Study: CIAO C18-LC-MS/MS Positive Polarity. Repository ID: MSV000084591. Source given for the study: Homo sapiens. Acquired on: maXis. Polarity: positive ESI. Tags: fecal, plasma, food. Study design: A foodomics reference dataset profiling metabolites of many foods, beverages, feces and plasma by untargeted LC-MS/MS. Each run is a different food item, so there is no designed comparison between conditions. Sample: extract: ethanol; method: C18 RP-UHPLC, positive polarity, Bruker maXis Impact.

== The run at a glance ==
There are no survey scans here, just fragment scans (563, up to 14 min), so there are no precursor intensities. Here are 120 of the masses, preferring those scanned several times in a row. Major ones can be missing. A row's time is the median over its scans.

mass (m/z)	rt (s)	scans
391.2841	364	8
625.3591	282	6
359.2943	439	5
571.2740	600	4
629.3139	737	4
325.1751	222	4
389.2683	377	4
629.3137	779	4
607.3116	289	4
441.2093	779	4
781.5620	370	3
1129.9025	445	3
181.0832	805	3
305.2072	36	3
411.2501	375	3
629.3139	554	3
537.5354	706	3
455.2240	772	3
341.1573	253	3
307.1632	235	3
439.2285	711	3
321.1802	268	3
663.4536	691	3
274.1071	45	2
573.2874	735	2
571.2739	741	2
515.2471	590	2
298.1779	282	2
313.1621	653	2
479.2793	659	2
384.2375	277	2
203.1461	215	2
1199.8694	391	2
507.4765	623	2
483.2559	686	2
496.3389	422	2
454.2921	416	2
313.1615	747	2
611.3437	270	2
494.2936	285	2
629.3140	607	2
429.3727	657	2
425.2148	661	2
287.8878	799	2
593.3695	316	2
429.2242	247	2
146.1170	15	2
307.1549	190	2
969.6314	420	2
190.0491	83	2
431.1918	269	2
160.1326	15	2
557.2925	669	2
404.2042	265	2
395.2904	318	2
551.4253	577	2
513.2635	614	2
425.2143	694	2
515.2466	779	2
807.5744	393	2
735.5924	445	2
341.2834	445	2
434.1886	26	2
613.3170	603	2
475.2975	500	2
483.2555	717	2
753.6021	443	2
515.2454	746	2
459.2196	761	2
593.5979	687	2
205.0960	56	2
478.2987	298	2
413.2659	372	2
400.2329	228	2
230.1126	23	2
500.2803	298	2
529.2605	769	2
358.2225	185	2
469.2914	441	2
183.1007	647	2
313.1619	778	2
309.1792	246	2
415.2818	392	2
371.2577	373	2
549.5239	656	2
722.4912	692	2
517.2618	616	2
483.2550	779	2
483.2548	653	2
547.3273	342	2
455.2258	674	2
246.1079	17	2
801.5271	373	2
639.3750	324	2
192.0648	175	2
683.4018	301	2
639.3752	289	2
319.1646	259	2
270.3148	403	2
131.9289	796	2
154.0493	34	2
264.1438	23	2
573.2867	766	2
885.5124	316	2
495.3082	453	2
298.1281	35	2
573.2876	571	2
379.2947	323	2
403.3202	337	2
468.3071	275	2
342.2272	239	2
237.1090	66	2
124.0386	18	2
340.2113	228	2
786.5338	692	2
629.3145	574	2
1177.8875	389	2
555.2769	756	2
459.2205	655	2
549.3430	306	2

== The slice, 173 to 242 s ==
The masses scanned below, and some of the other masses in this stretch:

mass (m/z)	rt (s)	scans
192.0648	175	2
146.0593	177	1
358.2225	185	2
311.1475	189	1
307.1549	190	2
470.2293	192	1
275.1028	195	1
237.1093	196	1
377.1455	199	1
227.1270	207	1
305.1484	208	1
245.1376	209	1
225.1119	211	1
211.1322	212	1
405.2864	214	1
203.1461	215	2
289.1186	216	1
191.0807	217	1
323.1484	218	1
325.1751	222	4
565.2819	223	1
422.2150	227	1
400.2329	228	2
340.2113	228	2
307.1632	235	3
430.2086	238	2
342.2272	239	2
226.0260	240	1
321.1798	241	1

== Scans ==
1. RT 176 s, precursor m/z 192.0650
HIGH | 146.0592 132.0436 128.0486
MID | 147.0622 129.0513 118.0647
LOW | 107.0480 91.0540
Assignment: (2-oxo-2,3-dihydro-1H-indol-3-yl)acetic acid, C10H9NO3, [M+H]+, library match (level 2). SMILES OC(=O)CC1C(O)=Nc2ccccc21 Could also be 2-oxo-1,2,3,4-tetrahydroquinoline-4-carboxylic acid (O=C1CC(C(=O)O)c2ccccc2N1).
Peak formulas, by exact mass: 146.0592 C9H8NO+ | 132.0436 C8H6NO+ | 128.0486 C9H6N+ | 118.0647 C8H8N+ | 91.0540 C7H7+

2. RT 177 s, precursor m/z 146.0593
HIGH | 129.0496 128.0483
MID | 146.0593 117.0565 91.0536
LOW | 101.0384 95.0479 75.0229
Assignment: Ion formula C9H8NO+; adduct and structure open. May be an in-source fragment.
Peak formulas, by exact mass: 146.0593 C9H8NO+ precursor | 128.0483 C9H6N+ | 117.0565 C8H7N+• | 91.0536 C7H7+

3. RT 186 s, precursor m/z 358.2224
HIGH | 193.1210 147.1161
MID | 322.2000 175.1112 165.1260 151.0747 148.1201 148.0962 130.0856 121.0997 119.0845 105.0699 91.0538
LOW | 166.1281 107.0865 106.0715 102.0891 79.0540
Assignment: C18H32NO6+; most likely C18H31NO6 as [M+H]+. No structure assigned.
Peak formulas, by exact mass: 322.2000 C18H28NO4+ | 193.1210 C12H17O2+ | 175.1112 C12H15O+ | 165.1260 C11H17O+ | 151.0747 C9H11O2+ | 148.0962 C6H14NO3+ | 147.1161 C11H15+ | 130.0856 C6H12NO2+ | 119.0845 C9H11+ | 105.0699 C8H9+ | 91.0538 C7H7+

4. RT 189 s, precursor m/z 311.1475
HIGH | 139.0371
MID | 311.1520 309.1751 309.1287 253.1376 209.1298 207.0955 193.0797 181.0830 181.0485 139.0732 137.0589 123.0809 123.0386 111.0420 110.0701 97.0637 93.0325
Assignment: Best ion formula, uncertain: C16H23O6+. This scan alone may not settle the call. Much of the strong signal is not assigned to this ion.

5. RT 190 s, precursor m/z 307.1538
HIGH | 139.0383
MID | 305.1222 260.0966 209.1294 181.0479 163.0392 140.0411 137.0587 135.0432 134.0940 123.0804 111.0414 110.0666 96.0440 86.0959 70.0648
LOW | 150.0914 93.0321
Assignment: Fragments with one fitting formula: 139.0383 C7H7O3+, 96.0440 C5H6NO+, 86.0959 C5H12N+, 70.0648 C4H8N+.

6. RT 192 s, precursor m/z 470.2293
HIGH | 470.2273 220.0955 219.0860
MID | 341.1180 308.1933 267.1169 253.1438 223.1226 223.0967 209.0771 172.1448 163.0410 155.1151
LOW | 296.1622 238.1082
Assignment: Tentatively Di-caffeoyl-spermidine, O=C(C=Cc1ccc(O)c(O)c1)NCCCCNCCCNC(=O)C=Cc1ccc(O)c(O)c1 (C25H31N3O6, [M+H]+). This scan alone may not settle the call.
Peak formulas, by exact mass: 470.2273 C25H32N3O6+ precursor | 296.1622 C19H22NO2+ | 253.1438 C17H19NO+• | 238.1082 C15H14N2O+• | 223.1226 C15H15N2+ | 220.0955 C12H14NO3+ | 219.0860 C9H15O6+
Candidates for C25H31N3O6 [M+H]+, with the chance of each: Di-caffeoyl-spermidine, O=C(C=Cc1ccc(O)c(O)c1)NCCCCNCCCNC(=O)C=Cc1ccc(O)c(O)c1: 0.68 | NCCCCN(CCCNC(=O)C=Cc1ccc(O)c(O)c1)C(=O)C=Cc1ccc(O)c(O)c1: 0.05 | NCCCN(CCCCNC(=O)C=Cc1ccc(O)c(O)c1)C(=O)C=Cc1ccc(O)c(O)c1: 0.05 | none of these: 0.22

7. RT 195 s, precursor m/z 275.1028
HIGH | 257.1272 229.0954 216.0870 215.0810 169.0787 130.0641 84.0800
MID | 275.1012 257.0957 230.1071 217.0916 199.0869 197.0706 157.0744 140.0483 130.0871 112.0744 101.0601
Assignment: Best ion formula, uncertain: C14H15N2O4+.
Peak formulas, by exact mass: 275.1012 C14H15N2O4+ precursor | 229.0954 C13H13N2O2+ | 215.0810 C12H11N2O2+ | 157.0744 C10H9N2+ | 140.0483 C10H6N+ | 130.0641 C9H8N+ | 112.0744 C6H10NO+ | 101.0601 C5H9O2+ | 84.0800 C5H10N+

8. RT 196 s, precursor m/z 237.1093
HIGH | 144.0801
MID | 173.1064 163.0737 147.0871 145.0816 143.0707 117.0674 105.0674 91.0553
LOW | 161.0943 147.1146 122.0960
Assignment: Fragments with one fitting formula: 173.1064 C11H13N2+, 144.0801 C10H10N+.

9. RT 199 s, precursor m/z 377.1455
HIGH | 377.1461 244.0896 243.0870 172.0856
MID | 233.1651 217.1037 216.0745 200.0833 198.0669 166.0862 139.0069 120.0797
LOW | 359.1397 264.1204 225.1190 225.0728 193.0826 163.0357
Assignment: Likely Riboflavin, Cc1cc2nc3c(=O)[nH]c(=O)nc-3n(CC(O)C(O)C(O)CO)c2cc1C (C17H20N4O6, [M+H]+).
Peak formulas, by exact mass: 377.1461 C17H21N4O6+ precursor | 243.0870 C12H11N4O2+ (piece *n1c2nc(=O)[nH]c(=O)c-2nc2cc(C)c(C)cc21) | 198.0669 C13H10O2+• | 172.0856 C10H10N3+ | 166.0862 C9H12NO2+ | 120.0797 C8H10N+
Candidates for C17H20N4O6 [M+H]+, with the chance of each: Riboflavin, Cc1cc2nc3c(=O)[nH]c(=O)nc-3n(CC(O)C(O)C(O)CO)c2cc1C: 0.90 | none of these: 0.10

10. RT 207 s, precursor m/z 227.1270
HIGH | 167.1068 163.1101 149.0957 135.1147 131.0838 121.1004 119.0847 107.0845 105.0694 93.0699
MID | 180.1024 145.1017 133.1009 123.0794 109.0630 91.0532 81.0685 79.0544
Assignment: C12H19O4+; most likely C12H18O4 as [M+H]+. No structure assigned.
Peak formulas, by exact mass: 163.1101 C11H15O+ | 149.0957 C10H13O+ | 133.1009 C10H13+ | 119.0847 C9H11+ | 107.0845 C8H11+ | 105.0694 C8H9+ | 93.0699 C7H9+ | 91.0532 C7H7+ | 81.0685 C6H9+ | 79.0544 C6H7+
Candidates for C12H18O4 [M+H]+, with the chance of each: 12-hydroxyjasmonic acid, O=C(O)CC1CCC(=O)C1CC=CCCO: 0.16 | 5-[4-(5-oxooxolan-2-yl)butyl]oxolan-2-one, O=C1CCC(CCCCC2CCC(=O)O2)O1: 0.10 | 3-(2-oxo-1-oxaspiro[4.5]decan-4-yl)propanoic acid, O=C(O)CCC1CC(=O)OC12CCCCC2: 0.03 | none of these: 0.71

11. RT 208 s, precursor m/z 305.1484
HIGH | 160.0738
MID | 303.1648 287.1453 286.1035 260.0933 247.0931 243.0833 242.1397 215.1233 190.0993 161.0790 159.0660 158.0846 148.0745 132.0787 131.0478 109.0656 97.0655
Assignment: Best ion formula, uncertain: C16H21N2O4+. This scan alone may not settle the call.

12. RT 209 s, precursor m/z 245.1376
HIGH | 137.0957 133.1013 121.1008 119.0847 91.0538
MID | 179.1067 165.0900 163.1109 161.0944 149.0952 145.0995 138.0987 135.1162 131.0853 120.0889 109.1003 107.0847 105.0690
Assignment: Best ion formula, uncertain: C12H21O5+.
Peak formulas, by exact mass: 179.1067 C11H15O2+ | 165.0900 C10H13O2+ | 163.1109 C11H15O+ | 161.0944 C11H13O+ | 149.0952 C10H13O+ | 145.0995 C11H13+ | 137.0957 C9H13O+ | 135.1162 C10H15+ | 133.1013 C10H13+ | 131.0853 C10H11+ | 119.0847 C9H11+ | 109.1003 C8H13+ | 107.0847 C8H11+ | 105.0690 C8H9+ | 91.0538 C7H7+

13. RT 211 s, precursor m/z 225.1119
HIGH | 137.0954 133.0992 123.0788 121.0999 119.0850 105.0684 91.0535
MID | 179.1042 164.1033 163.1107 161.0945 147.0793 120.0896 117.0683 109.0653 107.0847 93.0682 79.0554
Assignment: Ion formula C12H17O4+; adduct and structure open.
Peak formulas, by exact mass: 163.1107 C11H15O+ | 161.0945 C11H13O+ | 147.0793 C10H11O+ | 137.0954 C9H13O+ | 119.0850 C9H11+ | 117.0683 C9H9+ | 107.0847 C8H11+ | 105.0684 C8H9+ | 91.0535 C7H7+

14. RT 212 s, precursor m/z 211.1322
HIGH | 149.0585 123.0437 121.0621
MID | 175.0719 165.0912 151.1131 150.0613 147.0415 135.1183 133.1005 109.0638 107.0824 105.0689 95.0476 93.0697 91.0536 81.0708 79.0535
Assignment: C12H19O3+; most likely C12H18O3 as [M+H]+. No structure assigned.
Peak formulas, by exact mass: 149.0585 C9H9O2+ | 133.1005 C10H13+ | 109.0638 C7H9O+ | 105.0689 C8H9+ | 93.0697 C7H9+ | 91.0536 C7H7+ | 79.0535 C6H7+

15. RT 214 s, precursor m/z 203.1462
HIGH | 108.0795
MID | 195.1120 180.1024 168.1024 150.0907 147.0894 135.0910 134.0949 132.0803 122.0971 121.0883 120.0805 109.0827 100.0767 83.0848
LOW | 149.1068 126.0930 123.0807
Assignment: Fragments with one fitting formula: 83.0848 C6H11+.

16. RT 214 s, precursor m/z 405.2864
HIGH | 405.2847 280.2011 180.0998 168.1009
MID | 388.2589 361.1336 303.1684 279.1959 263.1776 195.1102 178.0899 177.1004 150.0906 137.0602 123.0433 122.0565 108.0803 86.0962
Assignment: Precursor loses NH3 to 388.2589. Fragments with one fitting formula: 150.0906 C9H12NO+, 108.0803 C7H10N+, 86.0962 C5H12N+. Candidate ion formulas, none certain: C22H37N4O3+, score 0.48.

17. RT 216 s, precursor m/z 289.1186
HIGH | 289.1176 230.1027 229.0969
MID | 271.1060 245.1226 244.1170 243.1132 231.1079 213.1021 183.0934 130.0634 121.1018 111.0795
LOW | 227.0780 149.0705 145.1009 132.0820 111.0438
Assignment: C15H17N2O4+; most likely C15H16N2O4 as [M+H]+. No structure assigned.
Peak formulas, by exact mass: 289.1176 C15H17N2O4+ precursor | 271.1060 C15H15N2O3+ | 229.0969 C13H13N2O2+ | 213.1021 C13H13N2O+ | 149.0705 C8H9N2O+ | 111.0795 C7H11O+

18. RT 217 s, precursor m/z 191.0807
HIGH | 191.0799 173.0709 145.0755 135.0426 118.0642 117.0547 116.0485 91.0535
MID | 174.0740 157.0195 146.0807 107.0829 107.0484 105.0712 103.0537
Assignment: C10H11N2O2+; most likely C10H10N2O2 as [M+H]+. No structure assigned.
Peak formulas, by exact mass: 191.0799 C10H11N2O2+ precursor | 173.0709 C10H9N2O+ | 145.0755 C9H9N2+ | 135.0426 C8H7O2+ | 118.0642 C8H8N+ | 116.0485 C8H6N+ | 107.0484 C7H7O+ | 103.0537 C8H7+ | 91.0535 C7H7+
Candidates for C10H10N2O2 [M+H]+, with the chance of each: 6,7-dimethyl-1,4-dihydroquinoxaline-2,3-dione, Cc1cc2[nH]c(=O)c(=O)[nH]c2cc1C: 0.12 | none of these: 0.88

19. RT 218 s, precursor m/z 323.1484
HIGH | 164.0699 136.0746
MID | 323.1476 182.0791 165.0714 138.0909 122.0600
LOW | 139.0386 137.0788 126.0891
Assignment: Fragments with one fitting formula: 138.0909 C8H12NO+, 136.0746 C8H10NO+, 122.0600 C7H8NO+.

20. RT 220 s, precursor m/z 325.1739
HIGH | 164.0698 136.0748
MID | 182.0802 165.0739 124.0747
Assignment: Best ion formula, uncertain: C16H25N2O5+. The call may need more than this one scan.
Peak formulas, by exact mass: 182.0802 C9H12NO3+ | 164.0698 C9H10NO2+ | 136.0748 C8H10NO+ | 124.0747 C7H10NO+

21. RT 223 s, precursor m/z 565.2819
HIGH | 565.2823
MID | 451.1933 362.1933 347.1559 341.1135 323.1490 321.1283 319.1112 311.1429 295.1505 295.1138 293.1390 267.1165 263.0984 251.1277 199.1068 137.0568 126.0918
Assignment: Best ion formula, uncertain: C24H46NaO13+. This ion alone may not settle the call.

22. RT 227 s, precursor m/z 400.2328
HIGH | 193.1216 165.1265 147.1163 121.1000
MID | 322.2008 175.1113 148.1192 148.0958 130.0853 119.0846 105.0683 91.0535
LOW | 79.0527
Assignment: C20H34NO7+; most likely C20H33NO7 as [M+H]+. No structure assigned.
Peak formulas, by exact mass: 322.2008 C18H28NO4+ | 193.1216 C12H17O2+ | 175.1113 C12H15O+ | 165.1265 C11H17O+ | 148.0958 C6H14NO3+ | 147.1163 C11H15+ | 130.0853 C6H12NO2+ | 119.0846 C9H11+ | 91.0535 C7H7+

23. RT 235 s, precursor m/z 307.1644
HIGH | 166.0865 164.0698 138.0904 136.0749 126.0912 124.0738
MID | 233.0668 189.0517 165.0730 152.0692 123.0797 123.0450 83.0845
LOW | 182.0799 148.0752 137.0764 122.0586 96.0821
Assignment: Best ion formula, uncertain: C16H23N2O4+. This scan alone may not settle the call.
Peak formulas, by exact mass: 182.0799 C9H12NO3+ | 164.0698 C9H10NO2+ | 152.0692 C8H10NO2+ | 138.0904 C8H12NO+ | 136.0749 C8H10NO+ | 126.0912 C7H12NO+ | 83.0845 C6H11+

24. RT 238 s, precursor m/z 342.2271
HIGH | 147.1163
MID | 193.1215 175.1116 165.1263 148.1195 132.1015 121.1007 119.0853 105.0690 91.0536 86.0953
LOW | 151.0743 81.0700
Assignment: Ion formula C18H32NO5+; adduct and structure open.
Peak formulas, by exact mass: 193.1215 C12H17O2+ | 175.1116 C12H15O+ | 165.1263 C11H17O+ | 151.0743 C9H11O2+ | 147.1163 C11H15+ | 132.1015 C6H14NO2+ | 119.0853 C9H11+ | 105.0690 C8H9+ | 91.0536 C7H7+ | 86.0953 C5H12N+

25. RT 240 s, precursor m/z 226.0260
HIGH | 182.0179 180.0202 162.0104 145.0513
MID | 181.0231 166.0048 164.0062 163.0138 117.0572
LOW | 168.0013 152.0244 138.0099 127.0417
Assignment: C10H9ClNO3+; most likely C10H8ClNO3 as [M+H]+. No structure assigned.
Peak formulas, by exact mass: 180.0202 C9H7ClNO+ | 166.0048 C8H5ClNO+ | 162.0104 C9H5ClN+ | 152.0244 C8H7ClN+ | 145.0513 C9H7NO+•

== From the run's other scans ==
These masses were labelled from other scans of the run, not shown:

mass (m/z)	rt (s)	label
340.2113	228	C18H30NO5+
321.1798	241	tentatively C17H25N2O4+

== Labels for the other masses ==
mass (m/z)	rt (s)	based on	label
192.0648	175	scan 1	putatively (2-oxo-2,3-dihydro-1H-indol-3-yl)acetic acid or an isomer, C10H9NO3 [M+H]+
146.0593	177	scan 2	C9H8NO+
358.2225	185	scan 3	probably C18H31NO6 [M+H]+
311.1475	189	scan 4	tentatively C16H23O6+ (the spectrum may be mixed)
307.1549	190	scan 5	no label
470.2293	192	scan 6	tentatively Di-caffeoyl-spermidine, C25H31N3O6 [M+H]+
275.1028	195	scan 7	tentatively C14H15N2O4+
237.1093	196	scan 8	no label
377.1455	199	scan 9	likely Riboflavin, C17H20N4O6 [M+H]+
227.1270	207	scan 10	probably C12H18O4 [M+H]+
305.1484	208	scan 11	tentatively C16H21N2O4+
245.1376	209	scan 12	tentatively C12H21O5+
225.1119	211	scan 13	C12H17O4+
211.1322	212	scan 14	probably C12H18O3 [M+H]+
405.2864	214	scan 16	no label
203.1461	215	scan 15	no label
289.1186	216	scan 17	probably C15H16N2O4 [M+H]+
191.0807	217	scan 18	probably C10H10N2O2 [M+H]+
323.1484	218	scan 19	no label
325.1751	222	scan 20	tentatively C16H25N2O5+
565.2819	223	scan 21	tentatively C24H46NaO13+
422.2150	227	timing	probably [M+Na]+ of the molecule that gives 400.2329 (C20H33NO7)
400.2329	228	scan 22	probably C20H33NO7 [M+H]+
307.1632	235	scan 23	tentatively C16H23N2O4+
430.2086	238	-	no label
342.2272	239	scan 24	C18H32NO5+
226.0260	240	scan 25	probably C10H8ClNO3 [M+H]+

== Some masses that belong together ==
- At 228 s, 2 masses probably come from one molecule, C20H33NO7: 400.2329 [M+H]+ and 422.2150 [M+Na]+.